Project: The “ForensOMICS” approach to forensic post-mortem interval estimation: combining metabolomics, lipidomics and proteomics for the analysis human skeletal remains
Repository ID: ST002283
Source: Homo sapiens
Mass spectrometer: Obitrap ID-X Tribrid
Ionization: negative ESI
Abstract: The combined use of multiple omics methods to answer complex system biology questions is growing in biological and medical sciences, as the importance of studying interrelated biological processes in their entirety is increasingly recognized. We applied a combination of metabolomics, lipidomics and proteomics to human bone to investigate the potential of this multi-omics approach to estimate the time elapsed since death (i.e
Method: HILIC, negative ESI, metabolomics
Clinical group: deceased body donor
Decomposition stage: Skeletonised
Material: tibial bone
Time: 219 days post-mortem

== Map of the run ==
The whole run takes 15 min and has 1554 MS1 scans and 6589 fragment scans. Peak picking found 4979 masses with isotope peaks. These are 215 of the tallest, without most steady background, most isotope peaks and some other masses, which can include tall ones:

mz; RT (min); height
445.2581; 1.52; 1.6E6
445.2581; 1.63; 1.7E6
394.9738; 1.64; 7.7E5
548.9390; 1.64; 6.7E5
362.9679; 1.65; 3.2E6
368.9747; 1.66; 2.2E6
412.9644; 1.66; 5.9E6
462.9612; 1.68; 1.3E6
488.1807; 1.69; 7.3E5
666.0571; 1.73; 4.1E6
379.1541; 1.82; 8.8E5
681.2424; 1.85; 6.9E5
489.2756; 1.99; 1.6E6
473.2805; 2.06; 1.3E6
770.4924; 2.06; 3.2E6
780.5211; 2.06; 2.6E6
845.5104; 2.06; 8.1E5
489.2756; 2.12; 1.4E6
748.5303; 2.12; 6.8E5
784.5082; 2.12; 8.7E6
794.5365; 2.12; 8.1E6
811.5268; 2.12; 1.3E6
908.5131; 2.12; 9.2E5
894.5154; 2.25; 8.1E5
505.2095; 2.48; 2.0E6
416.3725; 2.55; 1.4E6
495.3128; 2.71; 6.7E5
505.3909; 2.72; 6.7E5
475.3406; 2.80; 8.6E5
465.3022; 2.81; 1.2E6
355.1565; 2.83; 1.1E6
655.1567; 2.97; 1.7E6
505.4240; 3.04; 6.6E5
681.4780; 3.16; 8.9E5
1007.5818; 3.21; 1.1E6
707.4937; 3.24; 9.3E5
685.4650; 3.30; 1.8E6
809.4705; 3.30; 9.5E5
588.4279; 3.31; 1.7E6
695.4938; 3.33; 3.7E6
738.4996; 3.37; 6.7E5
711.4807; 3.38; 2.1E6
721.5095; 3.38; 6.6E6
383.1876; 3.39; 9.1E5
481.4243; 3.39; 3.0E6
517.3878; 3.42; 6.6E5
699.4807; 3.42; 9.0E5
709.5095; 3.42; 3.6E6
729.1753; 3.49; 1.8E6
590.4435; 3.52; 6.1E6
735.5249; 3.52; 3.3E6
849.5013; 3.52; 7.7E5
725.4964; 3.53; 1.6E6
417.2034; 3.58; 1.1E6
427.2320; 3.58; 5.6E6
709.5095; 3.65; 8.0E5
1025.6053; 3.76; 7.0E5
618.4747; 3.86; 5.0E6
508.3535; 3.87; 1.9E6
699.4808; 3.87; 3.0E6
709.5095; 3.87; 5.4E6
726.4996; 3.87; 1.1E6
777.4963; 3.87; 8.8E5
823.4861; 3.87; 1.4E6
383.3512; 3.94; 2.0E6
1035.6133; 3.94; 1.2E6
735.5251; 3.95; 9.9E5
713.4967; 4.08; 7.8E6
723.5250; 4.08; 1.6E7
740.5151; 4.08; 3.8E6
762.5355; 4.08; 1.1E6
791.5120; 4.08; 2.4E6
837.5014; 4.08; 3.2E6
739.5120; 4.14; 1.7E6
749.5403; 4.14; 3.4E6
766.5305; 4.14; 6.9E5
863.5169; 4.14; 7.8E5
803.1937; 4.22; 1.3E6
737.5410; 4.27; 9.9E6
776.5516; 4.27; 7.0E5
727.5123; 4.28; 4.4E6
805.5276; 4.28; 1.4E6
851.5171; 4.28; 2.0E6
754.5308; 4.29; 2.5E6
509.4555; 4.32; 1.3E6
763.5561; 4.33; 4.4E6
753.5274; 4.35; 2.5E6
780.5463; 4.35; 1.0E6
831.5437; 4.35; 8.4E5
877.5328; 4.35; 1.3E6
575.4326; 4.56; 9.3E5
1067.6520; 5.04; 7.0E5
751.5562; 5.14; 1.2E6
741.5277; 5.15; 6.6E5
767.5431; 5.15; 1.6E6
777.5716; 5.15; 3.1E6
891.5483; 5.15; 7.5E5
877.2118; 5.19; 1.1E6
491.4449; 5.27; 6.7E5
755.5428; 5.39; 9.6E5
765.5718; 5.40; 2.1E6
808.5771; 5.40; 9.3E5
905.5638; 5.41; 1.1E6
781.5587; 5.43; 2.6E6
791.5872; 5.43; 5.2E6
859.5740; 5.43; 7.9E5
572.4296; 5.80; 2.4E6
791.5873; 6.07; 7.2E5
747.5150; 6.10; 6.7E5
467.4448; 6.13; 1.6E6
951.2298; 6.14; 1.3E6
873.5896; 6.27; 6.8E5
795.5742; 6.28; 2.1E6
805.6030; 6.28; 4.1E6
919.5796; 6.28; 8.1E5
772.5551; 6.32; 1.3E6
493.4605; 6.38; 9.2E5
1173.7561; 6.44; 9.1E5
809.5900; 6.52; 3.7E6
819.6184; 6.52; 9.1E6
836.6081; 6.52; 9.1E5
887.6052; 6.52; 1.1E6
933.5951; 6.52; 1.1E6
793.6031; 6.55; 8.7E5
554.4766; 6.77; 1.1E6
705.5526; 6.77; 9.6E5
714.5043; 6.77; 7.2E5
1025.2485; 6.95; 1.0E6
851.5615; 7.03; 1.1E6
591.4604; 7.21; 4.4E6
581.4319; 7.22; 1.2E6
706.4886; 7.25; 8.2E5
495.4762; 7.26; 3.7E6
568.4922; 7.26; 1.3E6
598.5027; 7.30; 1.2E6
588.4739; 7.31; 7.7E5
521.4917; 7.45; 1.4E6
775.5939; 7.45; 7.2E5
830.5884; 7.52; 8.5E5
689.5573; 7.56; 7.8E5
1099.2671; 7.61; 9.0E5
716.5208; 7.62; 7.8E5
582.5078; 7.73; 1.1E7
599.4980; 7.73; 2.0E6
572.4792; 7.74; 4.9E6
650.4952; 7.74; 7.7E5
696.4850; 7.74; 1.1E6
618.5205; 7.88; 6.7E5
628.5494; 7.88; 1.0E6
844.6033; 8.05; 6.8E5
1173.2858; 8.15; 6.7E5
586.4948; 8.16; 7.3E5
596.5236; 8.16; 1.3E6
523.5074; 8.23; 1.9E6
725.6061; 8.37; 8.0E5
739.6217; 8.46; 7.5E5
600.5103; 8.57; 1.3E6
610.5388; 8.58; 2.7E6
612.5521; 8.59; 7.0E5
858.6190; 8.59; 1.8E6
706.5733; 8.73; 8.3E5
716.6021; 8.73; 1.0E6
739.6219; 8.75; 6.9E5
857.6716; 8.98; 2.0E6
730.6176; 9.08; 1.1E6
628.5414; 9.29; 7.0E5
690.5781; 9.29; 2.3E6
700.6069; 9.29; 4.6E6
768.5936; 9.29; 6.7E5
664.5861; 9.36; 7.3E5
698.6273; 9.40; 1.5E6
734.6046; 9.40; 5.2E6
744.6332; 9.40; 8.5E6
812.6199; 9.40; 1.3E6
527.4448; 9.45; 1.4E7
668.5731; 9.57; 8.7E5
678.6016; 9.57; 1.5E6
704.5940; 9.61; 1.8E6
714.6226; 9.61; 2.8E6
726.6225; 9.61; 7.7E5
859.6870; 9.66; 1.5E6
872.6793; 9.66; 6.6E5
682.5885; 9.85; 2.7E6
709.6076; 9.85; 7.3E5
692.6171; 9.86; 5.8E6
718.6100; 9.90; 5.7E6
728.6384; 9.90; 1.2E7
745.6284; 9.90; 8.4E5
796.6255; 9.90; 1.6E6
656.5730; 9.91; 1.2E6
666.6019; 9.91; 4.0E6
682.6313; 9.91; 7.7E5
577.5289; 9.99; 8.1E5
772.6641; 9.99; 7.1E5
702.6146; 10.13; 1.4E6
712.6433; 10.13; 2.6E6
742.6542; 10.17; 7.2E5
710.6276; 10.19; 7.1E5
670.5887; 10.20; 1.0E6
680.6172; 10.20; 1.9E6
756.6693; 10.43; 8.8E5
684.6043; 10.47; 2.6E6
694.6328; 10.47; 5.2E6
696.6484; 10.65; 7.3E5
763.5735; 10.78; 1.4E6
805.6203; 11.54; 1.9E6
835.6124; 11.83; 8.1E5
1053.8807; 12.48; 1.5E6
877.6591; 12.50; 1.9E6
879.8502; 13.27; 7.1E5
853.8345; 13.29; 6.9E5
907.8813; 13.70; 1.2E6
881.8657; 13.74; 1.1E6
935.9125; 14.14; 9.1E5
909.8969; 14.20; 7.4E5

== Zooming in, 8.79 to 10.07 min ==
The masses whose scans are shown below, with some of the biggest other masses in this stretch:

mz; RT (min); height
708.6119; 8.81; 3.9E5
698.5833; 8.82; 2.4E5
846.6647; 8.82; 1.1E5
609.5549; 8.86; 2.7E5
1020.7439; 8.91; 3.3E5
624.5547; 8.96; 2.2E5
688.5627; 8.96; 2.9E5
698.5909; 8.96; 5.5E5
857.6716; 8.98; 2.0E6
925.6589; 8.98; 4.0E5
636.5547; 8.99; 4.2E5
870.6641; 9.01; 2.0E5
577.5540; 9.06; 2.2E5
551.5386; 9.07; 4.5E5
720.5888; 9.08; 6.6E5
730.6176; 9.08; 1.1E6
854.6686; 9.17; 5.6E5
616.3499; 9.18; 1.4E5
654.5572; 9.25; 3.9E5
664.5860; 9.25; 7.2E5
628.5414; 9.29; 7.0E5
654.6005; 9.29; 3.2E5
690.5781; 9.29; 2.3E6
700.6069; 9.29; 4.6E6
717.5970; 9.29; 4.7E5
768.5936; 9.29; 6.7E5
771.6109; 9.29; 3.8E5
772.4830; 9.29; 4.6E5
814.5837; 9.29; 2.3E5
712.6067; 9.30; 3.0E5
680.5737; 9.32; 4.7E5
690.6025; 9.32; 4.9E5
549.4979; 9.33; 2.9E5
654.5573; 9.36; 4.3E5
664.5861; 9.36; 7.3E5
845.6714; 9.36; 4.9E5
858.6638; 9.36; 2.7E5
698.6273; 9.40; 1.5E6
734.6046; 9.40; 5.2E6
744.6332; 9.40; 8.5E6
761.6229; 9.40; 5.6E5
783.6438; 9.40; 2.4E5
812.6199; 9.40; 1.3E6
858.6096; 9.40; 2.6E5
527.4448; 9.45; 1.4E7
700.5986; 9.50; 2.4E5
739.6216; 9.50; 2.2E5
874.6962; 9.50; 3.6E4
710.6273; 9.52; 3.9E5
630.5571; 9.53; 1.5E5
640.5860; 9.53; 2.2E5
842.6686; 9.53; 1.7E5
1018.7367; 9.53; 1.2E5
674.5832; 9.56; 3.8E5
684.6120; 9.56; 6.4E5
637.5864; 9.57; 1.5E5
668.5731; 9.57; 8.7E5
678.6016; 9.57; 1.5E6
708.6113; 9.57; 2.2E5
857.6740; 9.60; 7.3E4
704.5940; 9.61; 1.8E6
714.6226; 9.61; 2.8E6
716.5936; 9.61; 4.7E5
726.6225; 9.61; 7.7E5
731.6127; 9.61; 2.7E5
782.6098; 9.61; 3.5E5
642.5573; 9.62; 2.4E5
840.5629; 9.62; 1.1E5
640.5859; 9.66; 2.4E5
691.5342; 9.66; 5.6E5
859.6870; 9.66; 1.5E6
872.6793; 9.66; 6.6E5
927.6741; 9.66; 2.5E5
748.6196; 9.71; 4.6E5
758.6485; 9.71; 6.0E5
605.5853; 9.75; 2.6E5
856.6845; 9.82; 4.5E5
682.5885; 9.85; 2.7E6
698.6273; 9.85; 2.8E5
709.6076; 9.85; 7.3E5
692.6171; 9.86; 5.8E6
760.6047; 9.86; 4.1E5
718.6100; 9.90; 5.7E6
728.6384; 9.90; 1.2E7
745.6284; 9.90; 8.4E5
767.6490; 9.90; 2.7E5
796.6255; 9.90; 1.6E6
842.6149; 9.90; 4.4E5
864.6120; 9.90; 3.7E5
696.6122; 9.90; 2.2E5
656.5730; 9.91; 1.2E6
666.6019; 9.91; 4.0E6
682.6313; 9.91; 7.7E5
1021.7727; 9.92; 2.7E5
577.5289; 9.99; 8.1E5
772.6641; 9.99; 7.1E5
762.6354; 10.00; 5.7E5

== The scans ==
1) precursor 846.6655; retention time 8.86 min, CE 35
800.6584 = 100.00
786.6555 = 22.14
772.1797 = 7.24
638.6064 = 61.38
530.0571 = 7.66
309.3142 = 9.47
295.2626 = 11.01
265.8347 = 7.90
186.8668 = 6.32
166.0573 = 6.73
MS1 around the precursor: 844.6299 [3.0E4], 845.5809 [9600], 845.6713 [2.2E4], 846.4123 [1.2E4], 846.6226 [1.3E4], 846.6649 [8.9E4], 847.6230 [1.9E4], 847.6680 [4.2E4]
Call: The ion is C47H92NO11-.
Peaks: 800.6584 C46H90NO9- (loss of CH2O2) | 638.6064 C40H80NO4- | 309.3142 C21H41O- | 295.2626 C19H35O2-

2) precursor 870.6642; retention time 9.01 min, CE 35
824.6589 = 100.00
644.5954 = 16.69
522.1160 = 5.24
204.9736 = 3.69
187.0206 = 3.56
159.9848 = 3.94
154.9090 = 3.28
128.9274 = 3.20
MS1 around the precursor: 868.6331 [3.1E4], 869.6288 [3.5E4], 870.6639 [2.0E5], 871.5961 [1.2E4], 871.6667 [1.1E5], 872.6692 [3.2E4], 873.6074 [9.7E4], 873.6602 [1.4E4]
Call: Best ion formula, uncertain: C49H92NO11-.
Peaks: 824.6589 C48H90NO9- (loss of CH2O2) | 644.5954 C42H78NO3-

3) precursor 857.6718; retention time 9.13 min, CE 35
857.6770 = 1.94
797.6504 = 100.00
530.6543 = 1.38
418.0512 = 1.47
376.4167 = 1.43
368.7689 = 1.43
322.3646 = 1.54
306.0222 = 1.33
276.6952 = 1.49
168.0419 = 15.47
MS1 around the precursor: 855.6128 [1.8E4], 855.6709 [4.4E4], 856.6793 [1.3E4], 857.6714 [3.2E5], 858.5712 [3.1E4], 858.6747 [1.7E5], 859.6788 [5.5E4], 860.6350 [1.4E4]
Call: SM 42:2;O2, C47H93N2O6P, [M+HCOO]-; sphingomyelin by its class-specific fragments.
Peaks: 857.6770 C48H94N2O8P- precursor | 797.6504 C46H90N2O6P- (loss of C2H4O2) | 168.0419 C4H11NO4P-

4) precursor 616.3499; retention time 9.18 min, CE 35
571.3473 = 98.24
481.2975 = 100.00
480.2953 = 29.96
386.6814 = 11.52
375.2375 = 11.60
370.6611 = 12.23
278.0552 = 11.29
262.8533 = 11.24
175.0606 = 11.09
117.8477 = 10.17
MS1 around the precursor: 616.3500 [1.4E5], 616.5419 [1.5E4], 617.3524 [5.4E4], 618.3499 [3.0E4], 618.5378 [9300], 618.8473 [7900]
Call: Formula candidates: C31H54NO9S- 0.24; C34H50NO9- 0.22.

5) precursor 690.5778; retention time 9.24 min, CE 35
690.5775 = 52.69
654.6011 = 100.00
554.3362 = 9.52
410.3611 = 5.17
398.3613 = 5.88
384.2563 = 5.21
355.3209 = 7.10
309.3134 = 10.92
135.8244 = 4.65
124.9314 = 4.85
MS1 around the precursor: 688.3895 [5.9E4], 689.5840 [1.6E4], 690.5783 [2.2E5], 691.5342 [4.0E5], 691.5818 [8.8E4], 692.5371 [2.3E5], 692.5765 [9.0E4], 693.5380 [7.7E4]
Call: Ion C40H81ClNO5-, likely [M+Cl]- of C40H81NO5; structure open. Likely class: Sphingolipids.
Peaks: 690.5775 C40H81ClNO5- precursor | 654.6011 C40H80NO5- (loss of HCl) | 398.3613 C24H48NO3- | 355.3209 C22H43O3- | 309.3134 C21H41O-

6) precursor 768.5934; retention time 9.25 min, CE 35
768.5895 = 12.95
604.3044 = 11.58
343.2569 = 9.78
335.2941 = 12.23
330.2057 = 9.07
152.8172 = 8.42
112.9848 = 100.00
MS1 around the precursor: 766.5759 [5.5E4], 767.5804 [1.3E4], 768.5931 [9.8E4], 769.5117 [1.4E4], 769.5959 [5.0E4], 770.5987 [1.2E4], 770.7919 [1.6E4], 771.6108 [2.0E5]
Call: Appears at about the same time as scan 5, and the two masses fit one molecule, C40H81NO5, as [M+Cl]- there and [M+CF3COO]- here. Going by this scan only: The ion is C42H83NNaO9-. Another ion of the same compound would help confirm this.
Peaks: 768.5895 C42H83NNaO9- precursor | 112.9848 C2H2NaO4-

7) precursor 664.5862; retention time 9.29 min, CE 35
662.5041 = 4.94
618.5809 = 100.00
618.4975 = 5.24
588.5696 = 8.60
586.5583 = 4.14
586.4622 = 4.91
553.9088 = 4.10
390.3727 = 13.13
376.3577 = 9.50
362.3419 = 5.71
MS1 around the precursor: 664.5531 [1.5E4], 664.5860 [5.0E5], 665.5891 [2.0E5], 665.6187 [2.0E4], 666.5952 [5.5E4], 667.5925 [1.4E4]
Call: The ion is C41H78NO5-. Likely class: Sphingolipids.
Peaks: 618.5809 C40H76NO3- (loss of CH2O2) | 588.5696 C39H74NO2- (loss of C2H4O3) | 586.5583 C39H72NO2- (loss of C2H6O3) | 390.3727 C26H48NO- | 376.3577 C25H46NO- | 362.3419 C24H44NO-

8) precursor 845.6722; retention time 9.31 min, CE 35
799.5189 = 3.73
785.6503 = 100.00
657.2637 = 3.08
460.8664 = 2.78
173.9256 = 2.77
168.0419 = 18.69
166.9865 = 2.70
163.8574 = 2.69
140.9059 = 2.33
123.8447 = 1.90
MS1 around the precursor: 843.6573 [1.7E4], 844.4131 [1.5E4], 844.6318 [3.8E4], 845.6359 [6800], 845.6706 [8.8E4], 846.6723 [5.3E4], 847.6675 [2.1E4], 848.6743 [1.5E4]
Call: SM 41:1;O2, C46H93N2O6P, [M+HCOO]-; sphingomyelin by its class-specific fragments.
Peaks: 785.6503 C45H90N2O6P- (loss of C2H4O2) | 168.0419 C4H11NO4P-

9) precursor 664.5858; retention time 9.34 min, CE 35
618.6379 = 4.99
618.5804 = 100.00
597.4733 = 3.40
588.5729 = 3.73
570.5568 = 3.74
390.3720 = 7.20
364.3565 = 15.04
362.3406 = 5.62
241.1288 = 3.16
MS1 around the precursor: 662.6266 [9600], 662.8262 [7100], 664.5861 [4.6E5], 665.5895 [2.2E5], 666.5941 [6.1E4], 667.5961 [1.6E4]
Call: The ion is C41H78NO5-.
Peaks: 618.5804 C40H76NO3- (loss of CH2O2) | 390.3720 C26H48NO- | 364.3565 C24H46NO- | 362.3406 C24H44NO-

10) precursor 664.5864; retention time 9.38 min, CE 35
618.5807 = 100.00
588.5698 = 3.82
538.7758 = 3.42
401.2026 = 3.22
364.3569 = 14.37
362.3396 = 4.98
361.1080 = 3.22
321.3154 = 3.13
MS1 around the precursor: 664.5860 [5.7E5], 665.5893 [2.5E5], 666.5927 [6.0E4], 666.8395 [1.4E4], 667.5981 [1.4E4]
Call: The ion is C41H78NO5-. Likely class: Fatty Acyls.
Peaks: 618.5807 C40H76NO3- (loss of CH2O2) | 364.3569 C24H46NO- | 362.3396 C24H44NO-

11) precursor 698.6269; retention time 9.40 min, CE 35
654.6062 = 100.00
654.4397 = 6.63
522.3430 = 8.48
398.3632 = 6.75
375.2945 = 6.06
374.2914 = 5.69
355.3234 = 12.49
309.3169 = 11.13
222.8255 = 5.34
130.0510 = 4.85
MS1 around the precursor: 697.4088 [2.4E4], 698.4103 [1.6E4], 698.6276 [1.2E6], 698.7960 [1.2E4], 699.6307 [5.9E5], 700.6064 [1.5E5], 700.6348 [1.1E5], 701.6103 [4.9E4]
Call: The ion is C42H84NO6-. Likely class: Sphingolipids. Another ion of the same compound would help confirm this.
Peaks: 654.6062 C40H80NO5- (loss of C2H4O) | 398.3632 C24H48NO3- | 374.2914 C20H40NO5- | 309.3169 C21H41O- | 130.0510 C5H8NO3-

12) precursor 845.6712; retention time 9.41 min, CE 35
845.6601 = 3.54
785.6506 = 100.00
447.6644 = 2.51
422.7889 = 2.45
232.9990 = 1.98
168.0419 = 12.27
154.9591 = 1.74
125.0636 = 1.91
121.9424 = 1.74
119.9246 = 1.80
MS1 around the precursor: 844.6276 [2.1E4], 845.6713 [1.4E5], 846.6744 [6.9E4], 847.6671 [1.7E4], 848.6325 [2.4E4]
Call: [M+HCOO]- of SM 41:1;O2, C46H93N2O6P (rule-based lipid annotation).
Peaks: 785.6506 C45H90N2O6P- (loss of C2H4O2) | 168.0419 C4H11NO4P-

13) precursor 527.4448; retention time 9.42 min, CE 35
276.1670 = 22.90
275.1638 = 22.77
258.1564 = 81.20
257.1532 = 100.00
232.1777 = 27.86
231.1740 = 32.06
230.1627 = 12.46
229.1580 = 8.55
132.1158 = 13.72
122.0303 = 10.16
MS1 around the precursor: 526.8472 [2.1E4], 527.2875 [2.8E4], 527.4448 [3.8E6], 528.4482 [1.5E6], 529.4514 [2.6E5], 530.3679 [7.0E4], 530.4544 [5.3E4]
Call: Ion C35H59O3-, likely [M-H]- of C35H60O3; structure open.
Peaks: 275.1638 C17H23O3- | 257.1532 C17H21O2- | 231.1740 C16H23O- | 229.1580 C16H21O-
Possible structures for C35H60O3 [M-H]- (probability): 0.43 CCCCCCCCCCCCCCCCCCOC(=O)C=Cc1cc(C(C)(C)C)c(O)c(C(C)(C)C)c1 | 0.05 octadecyl 2-(3,5-ditert-butyl-2-hydroxyphenyl)prop-2-enoate, C=C(C(=O)OCCCCCCCCCCCCCCCCCC)c1cc(C(C)(C)C)cc(C(C)(C)C)c1O | 0.52 none of these

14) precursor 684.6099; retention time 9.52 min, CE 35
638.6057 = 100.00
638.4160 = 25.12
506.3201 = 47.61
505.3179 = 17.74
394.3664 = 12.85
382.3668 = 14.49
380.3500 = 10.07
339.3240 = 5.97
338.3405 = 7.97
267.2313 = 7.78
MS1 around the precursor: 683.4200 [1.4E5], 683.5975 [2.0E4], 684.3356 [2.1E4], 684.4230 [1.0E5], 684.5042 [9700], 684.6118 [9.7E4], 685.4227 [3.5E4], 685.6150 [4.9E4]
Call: The ion is C41H82NO6-. Likely class: Sphingolipids.
Peaks: 638.6057 C40H80NO4- (loss of CH2O2) | 394.3664 C25H48NO2- | 382.3668 C24H48NO2- | 380.3500 C24H46NO2- | 339.3240 C22H43O2- | 338.3405 C22H44NO- | 267.2313 C17H31O2-

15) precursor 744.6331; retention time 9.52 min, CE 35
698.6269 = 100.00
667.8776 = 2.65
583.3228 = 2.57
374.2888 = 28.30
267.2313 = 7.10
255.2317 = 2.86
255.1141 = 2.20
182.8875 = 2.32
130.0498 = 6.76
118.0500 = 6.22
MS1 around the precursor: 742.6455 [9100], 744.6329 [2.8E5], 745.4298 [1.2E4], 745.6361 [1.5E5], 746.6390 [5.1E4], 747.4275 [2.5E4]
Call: Comes out with scan 11, and together they fit one molecule, C42H85NO6, as [M-H]- there and [M+HCOO]- here. The ion is then C43H86NO8-.
Peaks: 698.6269 C42H84NO6- (loss of CH2O2) | 374.2888 C20H40NO5- | 267.2313 C17H31O2- | 130.0498 C5H8NO3- | 118.0500 C4H8NO3-

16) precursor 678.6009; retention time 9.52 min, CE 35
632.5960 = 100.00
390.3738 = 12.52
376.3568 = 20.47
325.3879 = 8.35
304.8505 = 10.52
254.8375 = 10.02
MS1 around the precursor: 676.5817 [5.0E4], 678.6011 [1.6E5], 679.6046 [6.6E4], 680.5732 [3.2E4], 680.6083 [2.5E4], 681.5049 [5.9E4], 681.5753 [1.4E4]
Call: The ion is C42H80NO5-.
Peaks: 632.5960 C41H78NO3- (loss of CH2O2) | 390.3738 C26H48NO- | 376.3568 C25H46NO-

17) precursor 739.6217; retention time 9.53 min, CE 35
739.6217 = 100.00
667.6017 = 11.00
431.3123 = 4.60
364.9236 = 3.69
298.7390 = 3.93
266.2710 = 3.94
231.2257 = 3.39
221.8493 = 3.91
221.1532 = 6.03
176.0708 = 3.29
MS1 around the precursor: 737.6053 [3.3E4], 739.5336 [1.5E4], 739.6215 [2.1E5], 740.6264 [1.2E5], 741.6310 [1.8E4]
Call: Best ion formula, uncertain: C48H83O5-. Another ion of the same compound would help confirm this.

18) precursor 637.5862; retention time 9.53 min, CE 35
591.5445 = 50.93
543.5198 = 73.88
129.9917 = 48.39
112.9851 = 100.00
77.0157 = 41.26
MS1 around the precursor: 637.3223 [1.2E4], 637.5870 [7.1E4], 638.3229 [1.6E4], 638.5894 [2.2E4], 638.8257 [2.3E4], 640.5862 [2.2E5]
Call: Reads as inorganic or metal-containing ion.

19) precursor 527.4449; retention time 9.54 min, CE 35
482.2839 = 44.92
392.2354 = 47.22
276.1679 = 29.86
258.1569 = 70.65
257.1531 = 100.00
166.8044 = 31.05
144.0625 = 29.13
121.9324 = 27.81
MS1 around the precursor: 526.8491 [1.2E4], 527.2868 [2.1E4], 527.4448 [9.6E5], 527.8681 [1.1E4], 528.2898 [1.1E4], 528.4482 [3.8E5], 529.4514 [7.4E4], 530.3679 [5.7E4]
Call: The ion is C35H59O3-. This scan alone may not settle the call. Some main peaks are unassigned, so the spectrum may be mixed.

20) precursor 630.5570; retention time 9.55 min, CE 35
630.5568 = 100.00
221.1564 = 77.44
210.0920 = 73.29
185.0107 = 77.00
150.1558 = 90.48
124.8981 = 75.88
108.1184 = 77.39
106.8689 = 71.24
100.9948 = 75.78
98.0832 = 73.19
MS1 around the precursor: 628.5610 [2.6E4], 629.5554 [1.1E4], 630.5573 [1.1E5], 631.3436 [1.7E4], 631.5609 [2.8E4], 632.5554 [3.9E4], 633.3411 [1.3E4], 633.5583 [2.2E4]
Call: Best ion formula, uncertain: C38H77ClNO3-. Another ion of the same compound would help confirm this.

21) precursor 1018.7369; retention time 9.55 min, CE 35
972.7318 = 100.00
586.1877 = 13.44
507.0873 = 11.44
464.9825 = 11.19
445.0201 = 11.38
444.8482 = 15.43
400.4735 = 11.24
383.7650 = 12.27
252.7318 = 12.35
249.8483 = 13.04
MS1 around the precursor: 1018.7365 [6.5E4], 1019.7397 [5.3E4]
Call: The ion is C55H104NO15-. This scan alone may not settle the call.

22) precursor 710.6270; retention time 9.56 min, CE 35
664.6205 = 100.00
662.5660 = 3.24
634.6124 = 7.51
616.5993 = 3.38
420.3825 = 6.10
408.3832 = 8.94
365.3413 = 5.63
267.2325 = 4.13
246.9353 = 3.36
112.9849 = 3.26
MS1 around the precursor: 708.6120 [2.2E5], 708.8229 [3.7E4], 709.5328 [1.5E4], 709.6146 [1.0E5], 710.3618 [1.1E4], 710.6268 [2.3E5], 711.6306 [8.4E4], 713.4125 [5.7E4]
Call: The ion is C43H84NO6-.
Peaks: 664.6205 C42H82NO4- (loss of CH2O2) | 634.6124 C41H80NO3- (loss of C2H4O3) | 420.3825 C27H50NO2- | 408.3832 C26H50NO2- | 365.3413 C24H45O2- | 267.2325 C17H31O2-

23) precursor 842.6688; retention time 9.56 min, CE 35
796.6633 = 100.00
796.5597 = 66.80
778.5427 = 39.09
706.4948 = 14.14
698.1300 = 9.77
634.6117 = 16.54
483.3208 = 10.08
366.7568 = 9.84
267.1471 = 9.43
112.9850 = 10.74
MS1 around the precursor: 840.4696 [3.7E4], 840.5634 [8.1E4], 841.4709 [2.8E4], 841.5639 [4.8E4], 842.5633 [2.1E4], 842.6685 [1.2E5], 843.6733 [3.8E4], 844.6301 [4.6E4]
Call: The ion is C48H92NO10-. This scan alone may not settle the call. Some main peaks are unassigned, so the spectrum may be mixed.

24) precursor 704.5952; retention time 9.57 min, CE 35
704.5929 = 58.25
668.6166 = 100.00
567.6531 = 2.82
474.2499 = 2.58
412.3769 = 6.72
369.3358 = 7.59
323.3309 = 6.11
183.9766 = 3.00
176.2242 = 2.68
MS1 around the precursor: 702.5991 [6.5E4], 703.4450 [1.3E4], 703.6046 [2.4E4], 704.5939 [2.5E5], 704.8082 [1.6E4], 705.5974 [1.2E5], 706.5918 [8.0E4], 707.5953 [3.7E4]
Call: Probably Cer 41:0;O4, C41H83NO5, as [M+Cl]-.
Peaks: 704.5929 C41H83ClNO5- precursor | 668.6166 C41H82NO5- (loss of HCl) | 412.3769 C25H50NO3- | 369.3358 C23H45O3- | 323.3309 C22H43O-

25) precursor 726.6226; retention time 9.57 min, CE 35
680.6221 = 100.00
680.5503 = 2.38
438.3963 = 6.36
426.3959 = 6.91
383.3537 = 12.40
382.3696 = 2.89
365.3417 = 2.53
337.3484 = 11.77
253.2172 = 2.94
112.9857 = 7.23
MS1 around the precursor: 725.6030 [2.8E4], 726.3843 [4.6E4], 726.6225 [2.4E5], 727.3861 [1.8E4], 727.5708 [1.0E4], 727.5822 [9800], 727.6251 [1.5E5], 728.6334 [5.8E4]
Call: Ion C43H84NO7-, likely [M+HCOO]- of C42H83NO5; structure open. Likely class: Sphingolipids.
Peaks: 680.6221 C42H82NO5- (loss of CH2O2) | 438.3963 C27H52NO3- | 426.3959 C26H52NO3- | 383.3537 C24H47O3- | 337.3484 C23H45O-

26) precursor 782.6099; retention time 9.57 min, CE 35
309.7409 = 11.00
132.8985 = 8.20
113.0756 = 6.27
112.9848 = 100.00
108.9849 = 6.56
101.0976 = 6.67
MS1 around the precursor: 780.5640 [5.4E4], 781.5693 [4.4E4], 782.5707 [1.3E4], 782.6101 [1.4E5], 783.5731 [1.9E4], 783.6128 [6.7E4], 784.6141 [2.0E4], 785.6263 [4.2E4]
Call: Elutes with scan 24, and together they fit one molecule, C41H83NO5, as [M+Cl]- there and [M+CF3COO]- here. Without that clue: The ion is C43H85NNaO9-. Another ion of the same compound would help confirm this.
Peaks: 112.9848 C2H2NaO4- | 101.0976 C6H13O-

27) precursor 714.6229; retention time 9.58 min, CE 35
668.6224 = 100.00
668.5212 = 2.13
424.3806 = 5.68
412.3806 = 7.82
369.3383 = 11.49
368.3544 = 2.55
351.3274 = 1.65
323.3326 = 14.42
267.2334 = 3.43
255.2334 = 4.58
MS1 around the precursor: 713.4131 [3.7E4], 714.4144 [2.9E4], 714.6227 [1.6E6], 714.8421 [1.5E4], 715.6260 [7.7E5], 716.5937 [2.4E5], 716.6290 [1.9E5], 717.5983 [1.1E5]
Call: Comes out with scan 24, and together they fit one molecule, C41H83NO5, as [M+Cl]- there and [M+HCOO]- here. The ion is then C42H84NO7-.
Peaks: 668.6224 C41H82NO5- (loss of CH2O2) | 424.3806 C26H50NO3- | 412.3806 C25H50NO3- | 323.3326 C22H43O- | 255.2334 C16H31O2-

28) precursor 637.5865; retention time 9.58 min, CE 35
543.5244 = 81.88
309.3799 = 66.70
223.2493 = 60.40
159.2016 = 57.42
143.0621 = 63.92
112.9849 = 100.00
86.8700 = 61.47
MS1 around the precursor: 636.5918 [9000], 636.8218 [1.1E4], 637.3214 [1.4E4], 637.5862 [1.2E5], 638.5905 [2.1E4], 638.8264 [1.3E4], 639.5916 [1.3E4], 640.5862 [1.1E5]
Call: Best ion formula, uncertain: C39H77N2O4-. This scan alone may not settle the call. Some main peaks are unassigned, so the spectrum may be mixed.

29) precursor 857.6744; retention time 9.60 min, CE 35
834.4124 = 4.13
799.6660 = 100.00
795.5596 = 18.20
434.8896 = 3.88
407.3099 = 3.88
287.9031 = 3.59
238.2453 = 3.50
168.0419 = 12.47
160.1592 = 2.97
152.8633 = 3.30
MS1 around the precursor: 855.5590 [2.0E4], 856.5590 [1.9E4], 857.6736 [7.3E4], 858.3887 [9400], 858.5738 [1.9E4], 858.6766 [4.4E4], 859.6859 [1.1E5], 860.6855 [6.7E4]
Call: Probably SM 41:2;O2, C46H91N2O6P, as [M+CH3COO]-.
Peaks: 799.6660 C46H92N2O6P- (loss of C2H2O2) | 168.0419 C4H11NO4P-

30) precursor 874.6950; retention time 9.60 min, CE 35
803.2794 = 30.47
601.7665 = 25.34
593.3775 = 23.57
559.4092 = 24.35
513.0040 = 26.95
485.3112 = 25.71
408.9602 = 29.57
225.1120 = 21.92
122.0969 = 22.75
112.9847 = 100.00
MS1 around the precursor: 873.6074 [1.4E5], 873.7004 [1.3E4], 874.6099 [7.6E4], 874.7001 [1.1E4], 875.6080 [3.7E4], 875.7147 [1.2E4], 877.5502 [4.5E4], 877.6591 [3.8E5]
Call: Best ion formula, uncertain: C49H96NO11-. This scan alone may not settle the call. Some main peaks are unassigned, so the spectrum may be mixed. The spectrum may be mixed.

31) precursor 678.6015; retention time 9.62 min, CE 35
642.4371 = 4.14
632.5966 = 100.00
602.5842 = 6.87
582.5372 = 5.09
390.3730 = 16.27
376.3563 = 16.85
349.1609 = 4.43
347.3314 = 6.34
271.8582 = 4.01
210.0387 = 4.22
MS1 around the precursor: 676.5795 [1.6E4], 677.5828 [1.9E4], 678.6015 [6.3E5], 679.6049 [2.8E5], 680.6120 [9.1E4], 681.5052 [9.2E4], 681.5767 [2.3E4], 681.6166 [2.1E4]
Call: The ion is C42H80NO5-.
Peaks: 632.5966 C41H78NO3- (loss of CH2O2) | 602.5842 C40H76NO2- (loss of C2H4O3) | 390.3730 C26H48NO- | 376.3563 C25H46NO- | 347.3314 C24H43O-

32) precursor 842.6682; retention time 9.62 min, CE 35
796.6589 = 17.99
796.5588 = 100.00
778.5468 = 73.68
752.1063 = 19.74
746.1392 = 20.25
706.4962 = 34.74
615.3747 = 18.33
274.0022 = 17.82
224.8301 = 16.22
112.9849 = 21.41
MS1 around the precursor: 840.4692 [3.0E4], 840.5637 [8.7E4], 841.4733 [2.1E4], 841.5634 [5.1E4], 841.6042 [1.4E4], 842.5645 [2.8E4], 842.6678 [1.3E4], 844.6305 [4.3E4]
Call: The ion is C48H92NO10-. Some main peaks are unassigned, so the spectrum may be mixed. The spectrum may be mixed.

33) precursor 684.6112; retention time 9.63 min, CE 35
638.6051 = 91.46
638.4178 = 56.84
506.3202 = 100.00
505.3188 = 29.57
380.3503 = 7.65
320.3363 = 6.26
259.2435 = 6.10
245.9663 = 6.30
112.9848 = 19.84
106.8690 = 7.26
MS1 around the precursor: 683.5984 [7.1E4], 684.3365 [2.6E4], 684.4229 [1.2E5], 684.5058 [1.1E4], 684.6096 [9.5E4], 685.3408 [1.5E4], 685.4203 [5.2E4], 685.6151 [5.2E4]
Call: Best ion formula, uncertain: C41H82NO6-. Some main peaks are unassigned, so the spectrum may be mixed. The spectrum may be mixed.

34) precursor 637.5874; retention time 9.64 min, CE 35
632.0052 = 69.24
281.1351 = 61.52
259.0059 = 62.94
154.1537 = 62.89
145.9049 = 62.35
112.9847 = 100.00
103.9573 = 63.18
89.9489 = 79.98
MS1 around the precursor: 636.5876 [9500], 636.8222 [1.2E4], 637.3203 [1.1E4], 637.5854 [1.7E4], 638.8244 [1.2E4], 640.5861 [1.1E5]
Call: Best ion formula, uncertain: C39H77N2O4-. This scan alone may not settle the call. Some main peaks are unassigned, so the spectrum may be mixed.

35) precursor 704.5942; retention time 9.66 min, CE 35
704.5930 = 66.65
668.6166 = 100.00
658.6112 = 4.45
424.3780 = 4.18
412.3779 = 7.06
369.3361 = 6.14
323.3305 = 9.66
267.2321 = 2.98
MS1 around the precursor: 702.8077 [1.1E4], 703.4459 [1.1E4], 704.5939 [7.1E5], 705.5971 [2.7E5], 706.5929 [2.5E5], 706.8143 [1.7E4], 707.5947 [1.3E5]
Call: Probably Cer 41:0;O4, C41H83NO5, as [M+Cl]-.
Peaks: 704.5930 C41H83ClNO5- precursor | 668.6166 C41H82NO5- (loss of HCl) | 412.3779 C25H50NO3- | 369.3361 C23H45O3- | 323.3305 C22H43O-

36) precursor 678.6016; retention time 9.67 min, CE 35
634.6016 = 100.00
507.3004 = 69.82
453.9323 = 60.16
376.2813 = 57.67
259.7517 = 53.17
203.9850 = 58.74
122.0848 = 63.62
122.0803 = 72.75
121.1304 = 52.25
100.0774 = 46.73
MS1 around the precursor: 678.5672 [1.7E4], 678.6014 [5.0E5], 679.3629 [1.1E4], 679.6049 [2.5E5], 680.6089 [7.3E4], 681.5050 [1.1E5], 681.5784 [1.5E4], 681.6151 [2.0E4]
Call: The ion is C42H80NO5-. This scan alone may not settle the call. Some main peaks are unassigned, so the spectrum may be mixed.

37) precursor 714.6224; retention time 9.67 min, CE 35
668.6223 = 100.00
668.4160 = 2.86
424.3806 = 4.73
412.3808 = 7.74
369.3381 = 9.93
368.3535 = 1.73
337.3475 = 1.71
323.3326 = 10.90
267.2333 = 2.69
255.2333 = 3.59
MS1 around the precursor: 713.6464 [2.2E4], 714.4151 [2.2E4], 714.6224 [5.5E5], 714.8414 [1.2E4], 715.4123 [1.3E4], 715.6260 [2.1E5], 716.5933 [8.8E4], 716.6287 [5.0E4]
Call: Appears at about the same time as scan 24, and the two masses fit one molecule, C41H83NO5, as [M+Cl]- there and [M+HCOO]- here. That would make the ion C42H84NO7-.
Peaks: 668.6223 C41H82NO5- (loss of CH2O2) | 424.3806 C26H50NO3- | 412.3808 C25H50NO3- | 369.3381 C23H45O3- | 323.3326 C22H43O-

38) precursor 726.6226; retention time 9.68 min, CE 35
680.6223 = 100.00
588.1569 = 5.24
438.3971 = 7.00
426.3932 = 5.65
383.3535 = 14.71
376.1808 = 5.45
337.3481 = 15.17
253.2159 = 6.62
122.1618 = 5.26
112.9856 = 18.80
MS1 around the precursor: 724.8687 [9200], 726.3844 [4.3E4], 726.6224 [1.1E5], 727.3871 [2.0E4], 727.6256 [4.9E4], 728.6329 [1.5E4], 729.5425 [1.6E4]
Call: Ion C43H84NO7-, likely [M+HCOO]- of C42H83NO5; structure open.
Peaks: 680.6223 C42H82NO5- (loss of CH2O2) | 438.3971 C27H52NO3- | 426.3932 C26H52NO3- | 383.3535 C24H47O3- | 337.3481 C23H45O- | 253.2159 C16H29O2-

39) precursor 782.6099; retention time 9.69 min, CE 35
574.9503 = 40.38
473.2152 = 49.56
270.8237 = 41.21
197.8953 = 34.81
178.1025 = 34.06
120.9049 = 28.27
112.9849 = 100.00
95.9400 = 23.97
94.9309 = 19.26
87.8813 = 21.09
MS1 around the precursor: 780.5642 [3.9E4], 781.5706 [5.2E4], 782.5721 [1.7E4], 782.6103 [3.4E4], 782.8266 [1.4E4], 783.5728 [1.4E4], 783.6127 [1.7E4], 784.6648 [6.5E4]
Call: Appears at about the same time as scan 24, and together they fit one molecule, C41H83NO5, as [M+Cl]- there and [M+CF3COO]- here. Without that clue: The ion is C43H85NNaO9-. Another ion of the same compound would help confirm this. Some main peaks are unassigned, so the spectrum may be mixed.

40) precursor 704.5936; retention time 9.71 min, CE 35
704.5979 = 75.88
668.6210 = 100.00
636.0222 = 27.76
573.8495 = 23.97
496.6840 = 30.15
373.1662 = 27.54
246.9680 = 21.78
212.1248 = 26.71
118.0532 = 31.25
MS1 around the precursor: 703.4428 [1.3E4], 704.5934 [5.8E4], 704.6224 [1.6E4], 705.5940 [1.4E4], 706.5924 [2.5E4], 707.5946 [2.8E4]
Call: Best ion formula, uncertain: C41H83ClNO5-. This scan alone may not settle the call.

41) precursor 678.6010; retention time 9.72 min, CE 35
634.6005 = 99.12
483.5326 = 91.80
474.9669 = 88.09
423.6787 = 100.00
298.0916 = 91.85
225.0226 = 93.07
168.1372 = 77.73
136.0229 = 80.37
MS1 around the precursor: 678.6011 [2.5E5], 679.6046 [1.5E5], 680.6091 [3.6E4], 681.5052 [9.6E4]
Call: Best ion formula, uncertain: C42H80NO5-. This scan alone may not settle the call. Some main peaks are unassigned, so the spectrum may be mixed.

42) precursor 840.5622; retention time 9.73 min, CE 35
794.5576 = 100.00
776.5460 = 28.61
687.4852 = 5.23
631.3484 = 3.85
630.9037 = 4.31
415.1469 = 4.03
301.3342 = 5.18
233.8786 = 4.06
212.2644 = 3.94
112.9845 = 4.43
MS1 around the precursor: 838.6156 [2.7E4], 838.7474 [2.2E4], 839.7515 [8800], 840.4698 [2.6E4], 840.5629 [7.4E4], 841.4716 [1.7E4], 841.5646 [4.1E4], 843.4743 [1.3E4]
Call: Mass differences fit CH2O2 to 794.5576, CH2O2 + H2O to 776.5460.

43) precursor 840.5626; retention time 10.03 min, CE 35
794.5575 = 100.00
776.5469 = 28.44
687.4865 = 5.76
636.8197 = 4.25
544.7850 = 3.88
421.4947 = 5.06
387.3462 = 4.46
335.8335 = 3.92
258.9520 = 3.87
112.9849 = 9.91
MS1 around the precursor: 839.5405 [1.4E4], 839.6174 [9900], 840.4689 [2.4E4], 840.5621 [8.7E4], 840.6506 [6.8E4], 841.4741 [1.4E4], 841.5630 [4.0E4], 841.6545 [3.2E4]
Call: Mass differences fit CH2O2 to 794.5575. The spectrum may be mixed.

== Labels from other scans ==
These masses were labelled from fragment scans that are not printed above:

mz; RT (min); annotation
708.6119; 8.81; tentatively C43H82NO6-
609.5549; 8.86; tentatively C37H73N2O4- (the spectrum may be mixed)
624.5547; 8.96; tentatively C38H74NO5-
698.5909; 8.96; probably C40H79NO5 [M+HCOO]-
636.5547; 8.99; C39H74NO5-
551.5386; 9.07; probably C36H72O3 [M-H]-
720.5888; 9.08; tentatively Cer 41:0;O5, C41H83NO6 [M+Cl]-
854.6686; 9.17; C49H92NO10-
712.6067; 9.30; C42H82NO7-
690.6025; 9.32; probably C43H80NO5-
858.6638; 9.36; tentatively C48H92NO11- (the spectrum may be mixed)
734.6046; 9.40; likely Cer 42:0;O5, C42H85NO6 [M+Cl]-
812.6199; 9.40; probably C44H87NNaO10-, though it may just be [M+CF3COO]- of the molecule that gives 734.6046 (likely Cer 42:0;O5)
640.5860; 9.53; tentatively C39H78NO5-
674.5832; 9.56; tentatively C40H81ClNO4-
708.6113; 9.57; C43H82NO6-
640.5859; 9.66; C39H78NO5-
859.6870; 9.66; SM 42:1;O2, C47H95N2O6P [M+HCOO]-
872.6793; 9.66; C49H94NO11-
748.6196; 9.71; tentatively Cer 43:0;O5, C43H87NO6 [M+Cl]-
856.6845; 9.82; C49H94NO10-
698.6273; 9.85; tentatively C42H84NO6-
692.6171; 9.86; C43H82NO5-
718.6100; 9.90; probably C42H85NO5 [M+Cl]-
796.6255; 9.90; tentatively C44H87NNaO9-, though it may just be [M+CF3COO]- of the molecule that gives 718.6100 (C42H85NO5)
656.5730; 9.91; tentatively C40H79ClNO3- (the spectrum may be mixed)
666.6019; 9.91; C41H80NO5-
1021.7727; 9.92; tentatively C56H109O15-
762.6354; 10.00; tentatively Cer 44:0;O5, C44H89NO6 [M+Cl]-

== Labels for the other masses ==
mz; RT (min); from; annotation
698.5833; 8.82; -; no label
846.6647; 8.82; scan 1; C47H92NO11-
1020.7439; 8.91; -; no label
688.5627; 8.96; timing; probably [M+Cl]- of the molecule that gives 698.5909 (C40H79NO5)
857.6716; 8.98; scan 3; SM 42:2;O2, C47H93N2O6P [M+HCOO]-
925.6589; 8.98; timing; probably [M+HCOO+HCOONa]- of the molecule that gives 857.6716 (SM 42:2;O2)
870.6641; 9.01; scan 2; tentatively C49H92NO11-
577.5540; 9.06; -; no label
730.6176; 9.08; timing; probably [M+HCOO]- of the molecule that gives 720.5888 (tentatively Cer 41:0;O5)
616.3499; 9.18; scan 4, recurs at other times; no label (perhaps background, or a peak's tail)
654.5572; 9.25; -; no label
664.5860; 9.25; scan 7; C41H78NO5-
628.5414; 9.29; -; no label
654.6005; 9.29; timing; probably [M-H]- of the molecule that gives 690.5781 (C40H81NO5)
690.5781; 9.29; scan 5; probably C40H81NO5 [M+Cl]-
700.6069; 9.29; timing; probably [M+HCOO]- of the molecule that gives 690.5781 (C40H81NO5)
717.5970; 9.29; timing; probably [M+NO3]- of the molecule that gives 690.5781 (C40H81NO5)
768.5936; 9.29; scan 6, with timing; probably C42H83NNaO9-, though it may just be [M+CF3COO]- of the molecule that gives 690.5781 (C40H81NO5)
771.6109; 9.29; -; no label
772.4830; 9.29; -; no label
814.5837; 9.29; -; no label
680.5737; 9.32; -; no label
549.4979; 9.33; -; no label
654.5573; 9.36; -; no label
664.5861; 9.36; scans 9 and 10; C41H78NO5-
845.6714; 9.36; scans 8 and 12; SM 41:1;O2, C46H93N2O6P [M+HCOO]-
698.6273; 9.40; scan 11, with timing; probably [M-H]- of the molecule that gives 734.6046 (likely Cer 42:0;O5)
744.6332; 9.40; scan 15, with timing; probably [M+HCOO]- of the molecule that gives 734.6046 (likely Cer 42:0;O5)
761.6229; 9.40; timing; probably [M+NO3]- of the molecule that gives 734.6046 (likely Cer 42:0;O5)
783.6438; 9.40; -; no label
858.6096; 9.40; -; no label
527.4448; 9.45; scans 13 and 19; probably C35H60O3 [M-H]-
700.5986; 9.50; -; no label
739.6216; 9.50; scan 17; tentatively C48H83O5-
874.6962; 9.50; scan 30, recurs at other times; tentatively C49H96NO11- (the spectrum may be mixed) (perhaps background, or a peak's tail)
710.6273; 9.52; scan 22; C43H84NO6-
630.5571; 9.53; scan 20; tentatively C38H77ClNO3-
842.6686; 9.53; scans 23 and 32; probably C48H92NO10- (the spectrum may be mixed)
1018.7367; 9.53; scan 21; probably C55H104NO15-
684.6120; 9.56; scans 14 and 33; C41H82NO6-
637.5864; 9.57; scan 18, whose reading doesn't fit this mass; no label
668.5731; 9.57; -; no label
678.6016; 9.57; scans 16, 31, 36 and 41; C42H80NO5-
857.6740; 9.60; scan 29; likely SM 41:2;O2, C46H91N2O6P [M+CH3COO]-
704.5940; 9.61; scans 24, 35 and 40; likely Cer 41:0;O4, C41H83NO5 [M+Cl]-
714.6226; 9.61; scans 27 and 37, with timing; probably [M+HCOO]- of the molecule that gives 704.5940 (likely Cer 41:0;O4)
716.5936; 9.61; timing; probably [M+Cl]- of the molecule that gives 726.6225 (C42H83NO5)
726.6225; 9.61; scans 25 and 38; probably C42H83NO5 [M+HCOO]-
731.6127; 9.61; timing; probably [M+NO3]- of the molecule that gives 704.5940 (likely Cer 41:0;O4)
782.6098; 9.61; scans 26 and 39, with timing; probably C43H85NNaO9-, though it may just be [M+CF3COO]- of the molecule that gives 704.5940 (likely Cer 41:0;O4)
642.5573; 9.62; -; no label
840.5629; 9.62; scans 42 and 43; no label
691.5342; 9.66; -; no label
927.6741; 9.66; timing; probably [M+HCOO+HCOONa]- of the molecule that gives 859.6870 (SM 42:1;O2)
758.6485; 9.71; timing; probably [M+HCOO]- of the molecule that gives 748.6196 (tentatively Cer 43:0;O5)
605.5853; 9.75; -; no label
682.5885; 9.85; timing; probably [M+Cl]- of the molecule that gives 692.6171 (C42H81NO3)
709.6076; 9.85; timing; probably [M+NO3]- of the molecule that gives 692.6171 (C42H81NO3)
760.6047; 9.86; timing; probably [M+HCOO+HCOONa]- of the molecule that gives 692.6171 (C42H81NO3)
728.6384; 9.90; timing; probably [M+HCOO]- of the molecule that gives 718.6100 (C42H85NO5)
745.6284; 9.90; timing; probably [M+NO3]- of the molecule that gives 718.6100 (C42H85NO5)
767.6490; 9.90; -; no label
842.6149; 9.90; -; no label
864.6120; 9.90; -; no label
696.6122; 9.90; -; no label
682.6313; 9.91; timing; probably [M-H]- of the molecule that gives 718.6100 (C42H85NO5)
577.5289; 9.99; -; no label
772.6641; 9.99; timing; probably [M+HCOO]- of the molecule that gives 762.6354 (tentatively Cer 44:0;O5)

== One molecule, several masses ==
- At 8.96 min, 2 masses probably come from one molecule, C40H79NO5: 698.5909 [M+HCOO]- and 688.5627 [M+Cl]-.
- At 8.98 min, 2 masses probably come from one molecule, SM 42:2;O2 (C47H93N2O6P): 857.6716 [M+HCOO]- and 925.6589 [M+HCOO+HCOONa]-.
- At 9.08 min, 2 masses probably come from one molecule, tentatively Cer 41:0;O5 (C41H83NO6): 720.5888 [M+Cl]- and 730.6176 [M+HCOO]-.
- At 9.29 min, 4 masses probably come from one molecule, C40H81NO5: 690.5781 [M+Cl]-, 654.6005 [M-H]-, 700.6069 [M+HCOO]- and 717.5970 [M+NO3]-.
- At 9.40 min, 4 masses probably come from one molecule, likely Cer 42:0;O5 (C42H85NO6): 734.6046 [M+Cl]-, 698.6273 [M-H]-, 744.6332 [M+HCOO]- and 761.6229 [M+NO3]-.
- At 9.61 min, 3 masses probably come from one molecule, likely Cer 41:0;O4 (C41H83NO5): 704.5940 [M+Cl]-, 714.6226 [M+HCOO]- and 731.6127 [M+NO3]-.
- At 9.61 min, 2 masses probably come from one molecule, C42H83NO5: 726.6225 [M+HCOO]- and 716.5936 [M+Cl]-.
- At 9.66 min, 2 masses probably come from one molecule, SM 42:1;O2 (C47H95N2O6P): 859.6870 [M+HCOO]- and 927.6741 [M+HCOO+HCOONa]-.
- At 9.71 min, 2 masses probably come from one molecule, tentatively Cer 43:0;O5 (C43H87NO6): 748.6196 [M+Cl]- and 758.6485 [M+HCOO]-.
- At 9.86 min, 4 masses probably come from one molecule, C42H81NO3: 692.6171 [M+HCOO]-, 682.5885 [M+Cl]-, 709.6076 [M+NO3]- and 760.6047 [M+HCOO+HCOONa]-.
- At 9.90 min, 4 masses probably come from one molecule, C42H85NO5: 718.6100 [M+Cl]-, 682.6313 [M-H]-, 728.6384 [M+HCOO]- and 745.6284 [M+NO3]-.
- At 10.00 min, 2 masses probably come from one molecule, tentatively Cer 44:0;O5 (C44H89NO6): 762.6354 [M+Cl]- and 772.6641 [M+HCOO]-.